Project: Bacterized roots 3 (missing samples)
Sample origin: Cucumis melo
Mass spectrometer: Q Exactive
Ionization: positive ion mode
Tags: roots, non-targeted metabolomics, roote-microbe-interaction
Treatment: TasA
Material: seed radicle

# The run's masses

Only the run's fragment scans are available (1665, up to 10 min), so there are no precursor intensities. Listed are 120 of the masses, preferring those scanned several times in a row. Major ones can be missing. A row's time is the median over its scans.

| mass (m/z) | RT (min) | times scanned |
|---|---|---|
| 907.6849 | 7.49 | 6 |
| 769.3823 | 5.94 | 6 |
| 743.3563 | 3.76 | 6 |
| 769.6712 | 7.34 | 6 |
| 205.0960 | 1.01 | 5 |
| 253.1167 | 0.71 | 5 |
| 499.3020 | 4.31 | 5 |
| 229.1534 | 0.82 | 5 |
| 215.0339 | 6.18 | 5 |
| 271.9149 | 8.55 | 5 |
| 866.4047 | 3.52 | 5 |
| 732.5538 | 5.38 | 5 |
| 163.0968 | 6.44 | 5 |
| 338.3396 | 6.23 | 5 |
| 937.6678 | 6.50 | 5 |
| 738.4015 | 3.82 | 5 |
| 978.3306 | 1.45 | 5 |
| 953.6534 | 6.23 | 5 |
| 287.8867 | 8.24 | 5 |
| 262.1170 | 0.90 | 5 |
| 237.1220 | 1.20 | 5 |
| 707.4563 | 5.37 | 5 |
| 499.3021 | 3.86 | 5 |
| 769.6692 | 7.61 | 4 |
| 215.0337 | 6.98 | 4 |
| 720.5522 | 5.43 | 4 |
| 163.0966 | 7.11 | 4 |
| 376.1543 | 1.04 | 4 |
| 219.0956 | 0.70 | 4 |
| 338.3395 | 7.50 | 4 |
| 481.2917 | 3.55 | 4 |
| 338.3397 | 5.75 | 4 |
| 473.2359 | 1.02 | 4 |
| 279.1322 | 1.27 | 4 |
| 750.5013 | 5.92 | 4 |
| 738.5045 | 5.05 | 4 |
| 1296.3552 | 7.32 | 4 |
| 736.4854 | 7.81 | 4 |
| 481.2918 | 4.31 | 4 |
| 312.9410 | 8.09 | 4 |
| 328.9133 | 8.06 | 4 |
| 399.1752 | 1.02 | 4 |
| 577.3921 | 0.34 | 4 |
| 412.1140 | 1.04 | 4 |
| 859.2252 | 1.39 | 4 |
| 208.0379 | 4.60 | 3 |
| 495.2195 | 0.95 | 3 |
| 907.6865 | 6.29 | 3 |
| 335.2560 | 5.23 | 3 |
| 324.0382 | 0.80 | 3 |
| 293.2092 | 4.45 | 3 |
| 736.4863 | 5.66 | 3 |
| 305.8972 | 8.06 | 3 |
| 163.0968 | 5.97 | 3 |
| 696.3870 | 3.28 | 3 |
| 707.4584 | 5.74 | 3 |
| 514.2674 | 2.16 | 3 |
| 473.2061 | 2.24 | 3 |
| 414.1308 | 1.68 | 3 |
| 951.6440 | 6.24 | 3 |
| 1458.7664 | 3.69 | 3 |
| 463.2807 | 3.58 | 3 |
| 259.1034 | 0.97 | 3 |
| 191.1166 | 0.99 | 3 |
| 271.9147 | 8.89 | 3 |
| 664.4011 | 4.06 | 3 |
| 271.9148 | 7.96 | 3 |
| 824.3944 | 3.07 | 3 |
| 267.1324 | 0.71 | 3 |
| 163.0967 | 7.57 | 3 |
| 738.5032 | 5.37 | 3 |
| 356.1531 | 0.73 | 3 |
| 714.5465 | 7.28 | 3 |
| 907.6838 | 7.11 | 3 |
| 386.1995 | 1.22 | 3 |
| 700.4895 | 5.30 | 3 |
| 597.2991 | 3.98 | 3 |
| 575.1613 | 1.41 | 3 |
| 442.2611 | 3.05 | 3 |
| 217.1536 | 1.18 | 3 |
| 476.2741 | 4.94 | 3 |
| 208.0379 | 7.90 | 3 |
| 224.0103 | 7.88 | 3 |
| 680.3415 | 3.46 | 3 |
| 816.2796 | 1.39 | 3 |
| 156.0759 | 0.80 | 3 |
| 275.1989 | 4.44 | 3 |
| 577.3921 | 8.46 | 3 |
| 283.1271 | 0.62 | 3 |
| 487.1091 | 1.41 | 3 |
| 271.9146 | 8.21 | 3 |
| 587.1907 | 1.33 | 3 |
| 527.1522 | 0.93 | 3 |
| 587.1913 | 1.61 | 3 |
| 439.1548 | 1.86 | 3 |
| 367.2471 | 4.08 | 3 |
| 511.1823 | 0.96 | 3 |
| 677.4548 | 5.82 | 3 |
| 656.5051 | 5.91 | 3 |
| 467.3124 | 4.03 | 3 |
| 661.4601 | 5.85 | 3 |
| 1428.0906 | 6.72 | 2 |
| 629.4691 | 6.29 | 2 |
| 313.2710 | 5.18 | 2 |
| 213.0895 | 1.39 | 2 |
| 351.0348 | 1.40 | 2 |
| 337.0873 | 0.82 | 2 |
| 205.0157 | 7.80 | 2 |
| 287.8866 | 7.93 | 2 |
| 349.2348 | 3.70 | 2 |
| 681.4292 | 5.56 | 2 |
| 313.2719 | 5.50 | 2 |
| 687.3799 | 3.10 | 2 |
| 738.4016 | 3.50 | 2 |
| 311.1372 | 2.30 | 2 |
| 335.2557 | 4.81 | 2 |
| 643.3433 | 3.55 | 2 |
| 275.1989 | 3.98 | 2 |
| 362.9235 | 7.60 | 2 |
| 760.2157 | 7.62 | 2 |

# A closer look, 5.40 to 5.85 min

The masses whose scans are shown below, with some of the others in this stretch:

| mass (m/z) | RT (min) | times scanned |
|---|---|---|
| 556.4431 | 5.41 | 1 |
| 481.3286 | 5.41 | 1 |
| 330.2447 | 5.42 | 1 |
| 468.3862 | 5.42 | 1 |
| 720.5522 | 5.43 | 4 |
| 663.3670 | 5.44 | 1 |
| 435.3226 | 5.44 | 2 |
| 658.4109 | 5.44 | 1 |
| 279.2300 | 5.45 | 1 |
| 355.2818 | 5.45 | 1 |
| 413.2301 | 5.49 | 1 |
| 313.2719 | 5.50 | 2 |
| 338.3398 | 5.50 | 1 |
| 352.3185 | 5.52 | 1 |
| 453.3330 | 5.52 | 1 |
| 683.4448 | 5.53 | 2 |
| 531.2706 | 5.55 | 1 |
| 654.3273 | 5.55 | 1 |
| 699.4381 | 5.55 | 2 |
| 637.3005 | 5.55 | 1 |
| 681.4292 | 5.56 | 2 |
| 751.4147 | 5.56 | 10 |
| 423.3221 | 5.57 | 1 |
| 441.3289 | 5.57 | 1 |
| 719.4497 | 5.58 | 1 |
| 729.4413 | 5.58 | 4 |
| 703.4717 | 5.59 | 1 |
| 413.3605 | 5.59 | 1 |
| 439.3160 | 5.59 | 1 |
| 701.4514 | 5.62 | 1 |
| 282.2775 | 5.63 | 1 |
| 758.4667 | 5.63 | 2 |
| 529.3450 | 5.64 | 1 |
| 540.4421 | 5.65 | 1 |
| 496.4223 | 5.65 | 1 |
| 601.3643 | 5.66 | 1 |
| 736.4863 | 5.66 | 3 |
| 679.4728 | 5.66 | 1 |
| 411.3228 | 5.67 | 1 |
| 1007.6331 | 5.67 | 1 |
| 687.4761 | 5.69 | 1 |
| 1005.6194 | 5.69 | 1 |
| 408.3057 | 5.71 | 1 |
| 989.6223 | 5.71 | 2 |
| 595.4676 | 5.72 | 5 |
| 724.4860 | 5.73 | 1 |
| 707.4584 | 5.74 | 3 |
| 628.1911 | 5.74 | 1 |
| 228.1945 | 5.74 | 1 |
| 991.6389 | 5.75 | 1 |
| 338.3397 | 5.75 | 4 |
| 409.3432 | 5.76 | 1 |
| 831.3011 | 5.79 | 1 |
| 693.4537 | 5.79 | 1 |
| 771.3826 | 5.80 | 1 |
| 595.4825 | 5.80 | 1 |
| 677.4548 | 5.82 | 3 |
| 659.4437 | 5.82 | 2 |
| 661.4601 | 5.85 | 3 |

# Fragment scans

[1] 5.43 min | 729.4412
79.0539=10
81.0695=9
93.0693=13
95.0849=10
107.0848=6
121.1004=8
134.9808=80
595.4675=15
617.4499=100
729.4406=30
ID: Likely CCC=CCC=CCC=CCCCCCCCC(=O)OCC(COP(=O)(O)OC)OC(=O)CCCCCCCC=CCC=CCC=CCC or a close isomer (C40H67O8P, [M+Na]+). A better scan would help confirm this.
Assigned peaks:
- 79.0539 C6H7+
- 81.0695 C6H9+
- 93.0693 C7H9+
- 95.0849 C7H11+
- 107.0848 C8H11+
- 121.1004 C9H13+
- 134.9808 CH5NaO4P+
- 729.4406 C40H67NaO8P+ precursor
Possible structures for C40H67O8P [M+Na]+ (probability):
- 0.42 CCC=CCC=CCC=CCCCCCCCC(=O)OCC(COP(=O)(O)OC)OC(=O)CCCCCCCC=CCC=CCC=CCC
- 0.06 CCC=CCC=CCC=CCC=CCCCCCCC(=O)OC(COC(=O)CCCCCCCC=CCC=CCCC)COP(=O)(O)OC
- 0.52 none of these

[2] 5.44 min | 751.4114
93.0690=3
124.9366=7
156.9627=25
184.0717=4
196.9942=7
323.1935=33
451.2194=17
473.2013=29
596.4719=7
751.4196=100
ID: Fragments with one fitting formula: 93.0690 C7H9+. Formula: undetermined. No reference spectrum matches.

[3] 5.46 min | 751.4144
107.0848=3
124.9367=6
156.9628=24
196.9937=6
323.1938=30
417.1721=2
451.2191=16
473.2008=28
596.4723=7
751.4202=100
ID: Fragments with one fitting formula: 107.0848 C8H11+. Formula: undetermined. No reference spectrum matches.

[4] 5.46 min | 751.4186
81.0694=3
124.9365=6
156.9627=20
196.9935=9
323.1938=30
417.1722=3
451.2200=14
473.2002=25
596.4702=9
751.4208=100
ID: Fragments with one fitting formula: 81.0694 C6H9+. Formula: undetermined. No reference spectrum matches.

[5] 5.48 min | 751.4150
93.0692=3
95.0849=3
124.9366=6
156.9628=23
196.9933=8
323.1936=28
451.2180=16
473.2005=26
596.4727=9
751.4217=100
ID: Fragments with one fitting formula: 95.0849 C7H11+, 93.0692 C7H9+. Formula: undetermined. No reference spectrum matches.

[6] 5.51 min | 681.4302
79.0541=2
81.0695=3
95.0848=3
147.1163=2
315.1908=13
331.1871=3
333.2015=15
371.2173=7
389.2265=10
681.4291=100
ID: Ion formula probably C39H62NaO8+.
Assigned peaks:
- 79.0541 C6H7+
- 81.0695 C6H9+
- 95.0848 C7H11+
- 147.1163 C11H15+
- 315.1908 C18H28NaO3+
- 333.2015 C18H30NaO4+
- 371.2173 C21H32NaO4+
- 389.2265 C21H34NaO5+
- 681.4291 C39H62NaO8+ precursor

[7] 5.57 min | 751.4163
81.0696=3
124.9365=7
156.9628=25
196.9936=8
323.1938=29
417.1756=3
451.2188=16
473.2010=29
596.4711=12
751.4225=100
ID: Fragments with one fitting formula: 81.0696 C6H9+. Formula: undetermined. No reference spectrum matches.

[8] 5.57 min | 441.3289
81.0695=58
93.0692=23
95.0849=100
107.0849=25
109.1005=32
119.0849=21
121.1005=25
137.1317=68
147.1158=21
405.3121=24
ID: C24H45N2O5+ fits the precursor's mass; [M+H]+ of C24H44N2O5. Structure not assigned.
Assigned peaks:
- 81.0695 C6H9+
- 93.0692 C7H9+
- 95.0849 C7H11+
- 107.0849 C8H11+
- 109.1005 C8H13+
- 119.0849 C9H11+
- 121.1005 C9H13+
- 137.1317 C10H17+
- 147.1158 C11H15+

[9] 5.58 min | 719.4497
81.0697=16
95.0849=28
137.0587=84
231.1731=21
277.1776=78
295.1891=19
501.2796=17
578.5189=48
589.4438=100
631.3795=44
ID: Fragments with one fitting formula: 95.0849 C7H11+, 81.0697 C6H9+. Formula: undetermined. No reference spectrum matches.

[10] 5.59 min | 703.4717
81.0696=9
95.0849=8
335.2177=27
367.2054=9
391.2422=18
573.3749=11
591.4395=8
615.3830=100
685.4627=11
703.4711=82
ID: Precursor loses H2O to 685.4627. Fragments with one fitting formula: 95.0849 C7H11+, 81.0696 C6H9+. Formula: undetermined. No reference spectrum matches.

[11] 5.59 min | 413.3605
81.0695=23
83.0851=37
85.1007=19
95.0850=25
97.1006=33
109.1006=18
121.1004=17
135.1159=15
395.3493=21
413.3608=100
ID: Probably MG 22:1, C25H48O4, as [M+H]+.
Assigned peaks:
- 81.0695 C6H9+
- 83.0851 C6H11+
- 85.1007 C6H13+
- 95.0850 C7H11+
- 97.1006 C7H13+
- 109.1006 C8H13+
- 121.1004 C9H13+
- 135.1159 C10H15+
- 395.3493 C25H47O3+ (H2O lost)
- 413.3608 C25H49O4+ precursor

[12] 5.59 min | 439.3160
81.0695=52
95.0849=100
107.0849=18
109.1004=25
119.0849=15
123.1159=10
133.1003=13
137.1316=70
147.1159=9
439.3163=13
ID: Composition C29H43O3+; not identified further.
Assigned peaks:
- 81.0695 C6H9+
- 95.0849 C7H11+
- 107.0849 C8H11+
- 109.1004 C8H13+
- 119.0849 C9H11+
- 123.1159 C9H15+
- 133.1003 C10H13+
- 137.1316 C10H17+
- 147.1159 C11H15+
- 439.3163 C29H43O3+ precursor

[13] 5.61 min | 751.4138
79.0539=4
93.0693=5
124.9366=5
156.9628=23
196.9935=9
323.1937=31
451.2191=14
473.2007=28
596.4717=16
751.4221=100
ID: Fragments with one fitting formula: 93.0693 C7H9+, 79.0539 C6H7+. Formula: undetermined. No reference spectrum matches.

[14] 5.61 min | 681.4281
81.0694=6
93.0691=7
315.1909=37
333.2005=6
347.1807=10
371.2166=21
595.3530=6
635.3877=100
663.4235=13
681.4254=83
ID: Ion formula probably C39H62NaO8+.
Assigned peaks:
- 81.0694 C6H9+
- 93.0691 C7H9+
- 315.1909 C18H28NaO3+
- 333.2005 C18H30NaO4+
- 347.1807 C18H28NaO5+
- 371.2166 C21H32NaO4+
- 635.3877 C37H56NaO7+ (C2H6O lost)
- 681.4254 C39H62NaO8+ precursor

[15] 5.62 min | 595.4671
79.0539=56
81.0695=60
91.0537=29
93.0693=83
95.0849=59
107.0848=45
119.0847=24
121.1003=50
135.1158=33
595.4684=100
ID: Composition C39H63O4+; not identified further.
Assigned peaks:
- 79.0539 C6H7+
- 81.0695 C6H9+
- 91.0537 C7H7+
- 93.0693 C7H9+
- 95.0849 C7H11+
- 107.0848 C8H11+
- 119.0847 C9H11+
- 121.1003 C9H13+
- 135.1158 C10H15+
- 595.4684 C39H63O4+ precursor

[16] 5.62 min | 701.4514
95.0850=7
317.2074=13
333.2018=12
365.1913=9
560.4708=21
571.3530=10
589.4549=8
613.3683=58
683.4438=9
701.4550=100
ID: Fragments with one fitting formula: 95.0850 C7H11+. Formula: undetermined. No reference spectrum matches.

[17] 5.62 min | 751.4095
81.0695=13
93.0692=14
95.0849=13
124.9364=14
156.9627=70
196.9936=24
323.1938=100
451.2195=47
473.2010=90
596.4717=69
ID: Fragments with one fitting formula: 95.0849 C7H11+, 93.0692 C7H9+, 81.0695 C6H9+. Formula: undetermined. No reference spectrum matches.

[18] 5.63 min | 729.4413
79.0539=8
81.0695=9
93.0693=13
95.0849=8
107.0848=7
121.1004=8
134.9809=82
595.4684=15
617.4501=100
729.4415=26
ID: Ion formula probably C40H67NaO8P+. Another ion of the same compound would help confirm this.
Assigned peaks:
- 79.0539 C6H7+
- 81.0695 C6H9+
- 93.0693 C7H9+
- 95.0849 C7H11+
- 107.0848 C8H11+
- 121.1004 C9H13+
- 134.9809 CH5NaO4P+
- 729.4415 C40H67NaO8P+ precursor

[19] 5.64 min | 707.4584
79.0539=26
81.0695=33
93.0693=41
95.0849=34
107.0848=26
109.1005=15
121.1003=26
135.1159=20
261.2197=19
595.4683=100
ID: Ion formula probably C38H69NaO8P+. Another ion of the same compound would help confirm this.
Assigned peaks:
- 79.0539 C6H7+
- 81.0695 C6H9+
- 93.0693 C7H9+
- 95.0849 C7H11+
- 107.0848 C8H11+
- 109.1005 C8H13+
- 121.1003 C9H13+
- 135.1159 C10H15+
- 261.2197 C18H29O+

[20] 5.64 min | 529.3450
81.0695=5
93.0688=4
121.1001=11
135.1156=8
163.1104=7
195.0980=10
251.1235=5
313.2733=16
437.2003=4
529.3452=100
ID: Fragments with one fitting formula: 135.1156 C10H15+, 121.1001 C9H13+, 93.0688 C7H9+, 81.0695 C6H9+. Formula: undetermined. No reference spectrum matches.

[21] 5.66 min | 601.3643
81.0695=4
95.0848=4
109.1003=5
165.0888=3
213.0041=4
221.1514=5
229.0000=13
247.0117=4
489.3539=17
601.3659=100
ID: Fragments with one fitting formula: 109.1003 C8H13+, 95.0848 C7H11+, 81.0695 C6H9+. Formula: undetermined. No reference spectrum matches.

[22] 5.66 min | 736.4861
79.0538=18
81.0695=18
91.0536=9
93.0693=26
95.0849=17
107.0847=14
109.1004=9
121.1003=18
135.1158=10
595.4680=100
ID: Fragments are those of a phosphatidylethanolamine. Mass fits PE 36:6, C41H70NO8P, as [M+H]+. Sum composition; the individual chains are not resolved.
Assigned peaks:
- 79.0538 C6H7+
- 81.0695 C6H9+
- 91.0536 C7H7+
- 93.0693 C7H9+
- 95.0849 C7H11+
- 107.0847 C8H11+
- 109.1004 C8H13+
- 121.1003 C9H13+
- 135.1158 C10H15+
- 595.4680 C39H63O4+ (C2H8NO4P lost)

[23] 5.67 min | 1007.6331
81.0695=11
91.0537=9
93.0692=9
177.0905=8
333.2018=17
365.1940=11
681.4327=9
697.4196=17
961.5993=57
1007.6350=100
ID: Fragments with one fitting formula: 93.0692 C7H9+, 91.0537 C7H7+, 81.0695 C6H9+. Commonly read as 91.0537 (benzyl or tropylium), though other structures fit. Formula: undetermined. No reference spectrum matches.

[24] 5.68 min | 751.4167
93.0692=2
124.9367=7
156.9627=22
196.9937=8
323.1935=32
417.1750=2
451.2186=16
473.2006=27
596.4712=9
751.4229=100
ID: Fragments with one fitting formula: 93.0692 C7H9+. Formula: undetermined. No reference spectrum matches.

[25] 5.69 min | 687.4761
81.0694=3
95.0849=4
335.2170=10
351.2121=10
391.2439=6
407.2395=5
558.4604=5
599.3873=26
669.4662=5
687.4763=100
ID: Precursor loses H2O to 669.4662. Fragments with one fitting formula: 95.0849 C7H11+, 81.0694 C6H9+. Formula: undetermined. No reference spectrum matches.

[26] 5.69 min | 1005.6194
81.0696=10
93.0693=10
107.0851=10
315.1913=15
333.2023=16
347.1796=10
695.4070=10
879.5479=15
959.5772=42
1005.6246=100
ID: Likely formula C54H85NO15 ([M+NH4]+, ion C54H89N2O15+).
Assigned peaks:
- 81.0696 C6H9+
- 93.0693 C7H9+
- 107.0851 C8H11+
- 347.1796 C15H27N2O7+
- 695.4070 C36H59N2O11+
- 879.5479 C47H79N2O13+ (C7H10O2 lost)
- 959.5772 C52H83N2O14+ (C2H6O lost)
- 1005.6246 C54H89N2O15+ precursor
Possible structures for C54H85NO15 [M+NH4]+ (probability):
- 0.29 COC1CC(CC(C)C2CC(=O)C(C)C=C(C)C(O)C(OC)C(=O)C(C)CC(C)C=CC=CC=C(C)C(OCCOCCO)CC3CCC(C)C(O)(O3)C(=O)C(=O)N3CCCCC3C(=O)O2)CCC1O
- 0.08 COC1CC2CCC(C)C(O)(O2)C(=O)C(=O)N2CCCCC2C(=O)OC(C(C)CC2CCC(OCC(O)CO)C(OC)C2)CC(=O)C(C)C=C(C)C(O)C(OC)C(=O)C(C)CC(C)C=CC=CC=C1C
- 0.08 COC1CC(CC(C)C2CC(=O)C(C)C=C(C)C(O)C(OC)C(=O)C(C)CC(C)C=CC=CC=C(C)C(OCC(CO)CO)CC3CCC(C)C(O)(O3)C(=O)C(=O)N3CCCCC3C(=O)O2)CCC1O
- 0.06 COC1CC2CCC(C)C(O)(O2)C(=O)C(=O)N2CCCCC2C(=O)OC(C(C)CC2CCC(OCCO)C(OC)C2)CC(=O)C(C)C=C(C)C(OCCO)C(O)C(=O)C(C)CC(C)C=CC=CC=C1C
- 0.05 COC1CC2CCC(C)C(O)(O2)C(=O)C(=O)N2CCCCC2C(=O)OC(C(C)CC2CCC(OCCO)C(OCCO)C2)CC(=O)C(C)C=C(C)C(O)C(OC)C(=O)C(C)CC(C)C=CC=CC=C1C
- 0.44 none of these

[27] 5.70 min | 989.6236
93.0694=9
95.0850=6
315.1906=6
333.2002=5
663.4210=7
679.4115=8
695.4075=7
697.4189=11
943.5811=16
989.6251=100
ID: Likely formula C54H85NO14 ([M+NH4]+, ion C54H89N2O14+).
Assigned peaks:
- 93.0694 C7H9+
- 95.0850 C7H11+
- 315.1906 C15H27N2O5+
- 333.2002 C15H29N2O6+
- 679.4115 C36H59N2O10+
- 695.4075 C36H59N2O11+
- 943.5811 C52H83N2O13+ (C2H6O lost)
- 989.6251 C54H89N2O14+ precursor
Possible structures for C54H85NO14 [M+NH4]+ (probability):
- 0.29 COC1CC2CCC(C)C(O)(O2)C(=O)C(=O)N2CCCCC2C(=O)OC(C(C)CC2CCC(OCCO)C(OC)C2)CC(=O)C(C)C=C(C)C(O)C(OC)C(=O)C(C)C(C)C(C)C=CC=CC=C1C
- 0.08 COCCOC1CCC(CC(C)C2CC(=O)C(C)C=C(C)C(O)C(OC)C(=O)C(C)CC(C)C=CC=CC=C(C)C(OC)CC3CCC(C)C(O)(O3)C(=O)C(=O)N3CCCCC3C(=O)O2)CC1OC
- 0.05 COC1CC2CCC(C)C(O)(O2)C(=O)C(=O)N2CCCCC2C(=O)OC(C(C)CC2CCC(OCCO)C(OC)C2)CC(=O)C(C)C=C(C)C(O)C(OC)C(=O)C(C)CCC(C)C=CC=CC=C1C
- 0.05 COC1CC2(C)CCC(C)C(O)(O2)C(=O)C(=O)N2CCCCC2C(=O)OC(C(C)CC2CCC(OCCO)C(OC)C2)CC(=O)C(C)C=C(C)C(O)C(OC)C(=O)C(C)CC(C)C=CC=CC=C1C
- 0.04 COC1CC2CCC(C)C(O)(O2)C(=O)C(=O)N2CCCCC2C(=O)OC(C(C)CC2CCC(OCCO)C(OC)C2)CCC(C)(C=O)C=C(C)C(O)C(OC)C(=O)C(C)CC(C)C=CC=CC=C1C
- 0.49 none of these

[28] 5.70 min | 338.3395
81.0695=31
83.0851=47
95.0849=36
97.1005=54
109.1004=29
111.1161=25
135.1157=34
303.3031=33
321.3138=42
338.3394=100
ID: Likely formula C22H43NO ([M+H]+, ion C22H44NO+). Class: Fatty Acyls.
Assigned peaks:
- 81.0695 C6H9+
- 83.0851 C6H11+
- 95.0849 C7H11+
- 97.1005 C7H13+
- 109.1004 C8H13+
- 111.1161 C8H15+
- 135.1157 C10H15+
- 303.3031 C22H39+ (H2O + NH3 lost)
- 321.3138 C22H41O+ (NH3 lost)
- 338.3394 C22H44NO+ precursor

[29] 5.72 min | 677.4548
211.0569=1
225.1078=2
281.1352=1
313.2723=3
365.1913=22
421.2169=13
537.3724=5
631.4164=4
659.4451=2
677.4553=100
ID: Ion formula probably C37H66NaO9+. Another ion of the same compound would help confirm this.
Assigned peaks:
- 211.0569 C8H12NaO5+
- 225.1078 C10H18NaO4+
- 313.2723 C19H37O3+
- 365.1913 C18H30NaO6+
- 421.2169 C21H34NaO7+
- 537.3724 C29H54NaO7+ (C8H12O2 lost)
- 631.4164 C35H60NaO8+ (C2H6O lost)
- 659.4451 C37H64NaO8+ (H2O lost)
- 677.4553 C37H66NaO9+ precursor

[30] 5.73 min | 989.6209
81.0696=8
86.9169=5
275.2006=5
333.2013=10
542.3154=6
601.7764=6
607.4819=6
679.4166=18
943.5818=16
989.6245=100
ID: Ion formula probably C54H89N2O14+. A better scan would help confirm this.
Assigned peaks:
- 81.0696 C6H9+
- 333.2013 C15H29N2O6+
- 607.4819 C39H63N2O3+
- 679.4166 C41H59O8+
- 943.5818 C52H83N2O13+ (C2H6O lost)
- 989.6245 C54H89N2O14+ precursor
Possible structures for C54H85NO14 [M+NH4]+ (probability):
- 0.18 COC1CC2CCC(C)C(O)(O2)C(=O)C(=O)N2CCCCC2C(=O)OC(C(C)CC2CCC(OCCO)C(OC)C2)CC(=O)C(C)C=C(C)C(O)C(OC)C(=O)C(C)C(C)C(C)C=CC=CC=C1C
- 0.05 COCCOC1CCC(CC(C)C2CC(=O)C(C)C=C(C)C(O)C(OC)C(=O)C(C)CC(C)C=CC=CC=C(C)C(OC)CC3CCC(C)C(O)(O3)C(=O)C(=O)N3CCCCC3C(=O)O2)CC1OC
- 0.03 COC1CC2CCC(C)C(O)(O2)C(=O)C(=O)N2CCCCC2C(=O)OC(C(C)CC2CCC(OCCO)C(OC)C2)CC(=O)C(C)C=C(C)C(O)C(OC)C(=O)C(C)CCC(C)C=CC=CC=C1C
- 0.03 COC1CC2(C)CCC(C)C(O)(O2)C(=O)C(=O)N2CCCCC2C(=O)OC(C(C)CC2CCC(OCCO)C(OC)C2)CC(=O)C(C)C=C(C)C(O)C(OC)C(=O)C(C)CC(C)C=CC=CC=C1C
- 0.03 COC1CC2CCC(C)C(O)(O2)C(=O)C(=O)N2CCCCC2C(=O)OC(C(C)CC2CCC(OCCO)C(OC)C2)CCC(C)(C=O)C=C(C)C(O)C(OC)C(=O)C(C)CC(C)C=CC=CC=C1C
- 0.68 none of these

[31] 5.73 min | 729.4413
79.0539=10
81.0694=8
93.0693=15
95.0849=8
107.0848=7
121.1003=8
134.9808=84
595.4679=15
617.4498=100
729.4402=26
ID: Likely CCC=CCC=CCC=CCCCCCCCC(=O)OCC(COP(=O)(O)OC)OC(=O)CCCCCCCC=CCC=CCC=CCC or a close isomer (C40H67O8P, [M+Na]+). Another ion of the same compound would help confirm this.
Assigned peaks:
- 79.0539 C6H7+
- 81.0694 C6H9+
- 93.0693 C7H9+
- 95.0849 C7H11+
- 107.0848 C8H11+
- 121.1003 C9H13+
- 134.9808 CH5NaO4P+
- 729.4402 C40H67NaO8P+ precursor

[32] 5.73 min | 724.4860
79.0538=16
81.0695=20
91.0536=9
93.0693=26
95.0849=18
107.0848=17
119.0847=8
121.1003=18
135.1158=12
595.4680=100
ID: Ion formula probably C40H71NO8P+.
Assigned peaks:
- 79.0538 C6H7+
- 81.0695 C6H9+
- 91.0536 C7H7+
- 93.0693 C7H9+
- 95.0849 C7H11+
- 107.0848 C8H11+
- 119.0847 C9H11+
- 121.1003 C9H13+
- 135.1158 C10H15+

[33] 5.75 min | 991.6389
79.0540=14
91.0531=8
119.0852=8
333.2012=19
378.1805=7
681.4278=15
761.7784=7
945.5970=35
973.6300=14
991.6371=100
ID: Precursor loses H2O to 973.6300, C2H6O to 945.5970. Fragments with one fitting formula: 119.0852 C9H11+, 91.0531 C7H7+, 79.0540 C6H7+. Commonly read as 91.0531 (benzyl or tropylium), though other structures fit. Formula: undetermined. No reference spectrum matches.

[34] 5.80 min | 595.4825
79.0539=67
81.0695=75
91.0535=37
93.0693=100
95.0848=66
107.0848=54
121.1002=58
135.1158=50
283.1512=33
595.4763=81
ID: Fragments with one fitting formula: 135.1158 C10H15+, 121.1002 C9H13+, 107.0848 C8H11+, 95.0848 C7H11+, 93.0693 C7H9+, 91.0535 C7H7+, 81.0695 C6H9+, 79.0539 C6H7+. Commonly read as 91.0535 (benzyl or tropylium), though other structures fit. Candidate ion formulas, none certain: C43H63O+, score 0.37. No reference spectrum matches.

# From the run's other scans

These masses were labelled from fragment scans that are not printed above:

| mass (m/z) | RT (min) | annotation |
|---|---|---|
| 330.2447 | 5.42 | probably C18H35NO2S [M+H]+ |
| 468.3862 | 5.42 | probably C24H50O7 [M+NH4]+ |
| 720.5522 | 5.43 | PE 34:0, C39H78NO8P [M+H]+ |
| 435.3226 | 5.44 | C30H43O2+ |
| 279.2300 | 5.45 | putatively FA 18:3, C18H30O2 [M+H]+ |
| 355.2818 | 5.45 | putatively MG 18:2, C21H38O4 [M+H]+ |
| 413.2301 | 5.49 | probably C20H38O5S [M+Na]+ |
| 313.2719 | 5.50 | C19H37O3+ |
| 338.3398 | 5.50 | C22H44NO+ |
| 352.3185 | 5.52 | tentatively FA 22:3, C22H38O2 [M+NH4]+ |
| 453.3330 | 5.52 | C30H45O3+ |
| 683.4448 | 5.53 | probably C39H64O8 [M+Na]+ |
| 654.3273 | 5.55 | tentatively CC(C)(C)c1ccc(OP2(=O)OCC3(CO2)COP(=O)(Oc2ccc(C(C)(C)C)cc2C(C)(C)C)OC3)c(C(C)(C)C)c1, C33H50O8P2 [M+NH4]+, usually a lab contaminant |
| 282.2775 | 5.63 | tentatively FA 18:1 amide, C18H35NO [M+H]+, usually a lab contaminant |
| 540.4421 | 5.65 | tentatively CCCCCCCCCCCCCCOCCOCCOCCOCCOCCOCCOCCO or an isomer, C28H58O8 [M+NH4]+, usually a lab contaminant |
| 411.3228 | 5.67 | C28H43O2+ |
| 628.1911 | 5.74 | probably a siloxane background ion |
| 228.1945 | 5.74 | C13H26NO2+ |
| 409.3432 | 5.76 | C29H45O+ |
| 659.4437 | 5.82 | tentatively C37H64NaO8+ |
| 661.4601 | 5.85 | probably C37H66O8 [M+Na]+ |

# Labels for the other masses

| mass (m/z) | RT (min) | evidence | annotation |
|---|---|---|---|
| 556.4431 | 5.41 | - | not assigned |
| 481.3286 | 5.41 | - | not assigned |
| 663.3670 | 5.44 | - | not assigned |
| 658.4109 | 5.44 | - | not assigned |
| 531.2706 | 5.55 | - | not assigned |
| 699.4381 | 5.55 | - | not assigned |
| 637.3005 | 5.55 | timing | probably [M+H]+ of the molecule that gives 654.3273 (C33H50O8P2), usually a lab contaminant |
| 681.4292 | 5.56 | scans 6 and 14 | tentatively C39H62NaO8+ |
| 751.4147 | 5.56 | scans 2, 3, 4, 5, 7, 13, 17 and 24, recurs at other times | not assigned (perhaps background, or a peak's tail) |
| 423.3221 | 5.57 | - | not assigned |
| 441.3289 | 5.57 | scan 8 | probably C24H44N2O5 [M+H]+ |
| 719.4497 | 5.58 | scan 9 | not assigned |
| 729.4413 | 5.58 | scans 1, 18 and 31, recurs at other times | likely CCC=CCC=CCC=CCCCCCCCC(=O)OCC(COP(=O)(O)OC)OC(=O)CCCCCCCC=CCC=CCC=CCC or an isomer, C40H67O8P [M+Na]+ (perhaps background, or a peak's tail) |
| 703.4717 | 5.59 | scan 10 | not assigned |
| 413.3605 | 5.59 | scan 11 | likely MG 22:1, C25H48O4 [M+H]+ |
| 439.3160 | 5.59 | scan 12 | C29H43O3+ |
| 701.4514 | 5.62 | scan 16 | not assigned |
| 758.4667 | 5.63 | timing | probably [M+Na]+ of the molecule that gives 736.4863 (PE 36:6) |
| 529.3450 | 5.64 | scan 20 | not assigned |
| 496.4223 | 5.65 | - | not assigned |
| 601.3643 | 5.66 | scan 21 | not assigned |
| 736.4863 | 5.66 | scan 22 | PE 36:6, C41H70NO8P [M+H]+ |
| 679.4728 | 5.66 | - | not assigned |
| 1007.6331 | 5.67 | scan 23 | not assigned |
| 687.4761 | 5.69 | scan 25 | not assigned |
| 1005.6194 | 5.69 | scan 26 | probably C54H85NO15 [M+NH4]+ |
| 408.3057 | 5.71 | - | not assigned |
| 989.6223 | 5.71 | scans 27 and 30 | probably C54H85NO14 [M+NH4]+ |
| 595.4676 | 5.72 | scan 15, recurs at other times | C39H63O4+ (perhaps background, or a peak's tail) |
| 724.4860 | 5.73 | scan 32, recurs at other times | tentatively C40H71NO8P+ (perhaps background, or a peak's tail) |
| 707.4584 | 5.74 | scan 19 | tentatively C38H69NaO8P+ |
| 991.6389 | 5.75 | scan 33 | not assigned |
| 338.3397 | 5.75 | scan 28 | probably C22H43NO [M+H]+ |
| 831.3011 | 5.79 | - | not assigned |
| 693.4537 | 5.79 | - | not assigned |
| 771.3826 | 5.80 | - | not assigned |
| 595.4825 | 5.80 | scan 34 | not assigned |
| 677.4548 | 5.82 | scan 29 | tentatively C37H66NaO9+ |

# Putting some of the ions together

- At 5.55 min, 2 masses probably come from one molecule, tentatively CC(C)(C)c1ccc(OP2(=O)OCC3(CO2)COP(=O)(Oc2ccc(C(C)(C)C)cc2C(C)(C)C)OC3)c(C(C)(C)C)c1 (C33H50O8P2), usually a lab contaminant: 654.3273 [M+NH4]+ and 637.3005 [M+H]+.
- At 5.66 min, 2 masses probably come from one molecule, PE 36:6 (C41H70NO8P): 736.4863 [M+H]+ and 758.4667 [M+Na]+.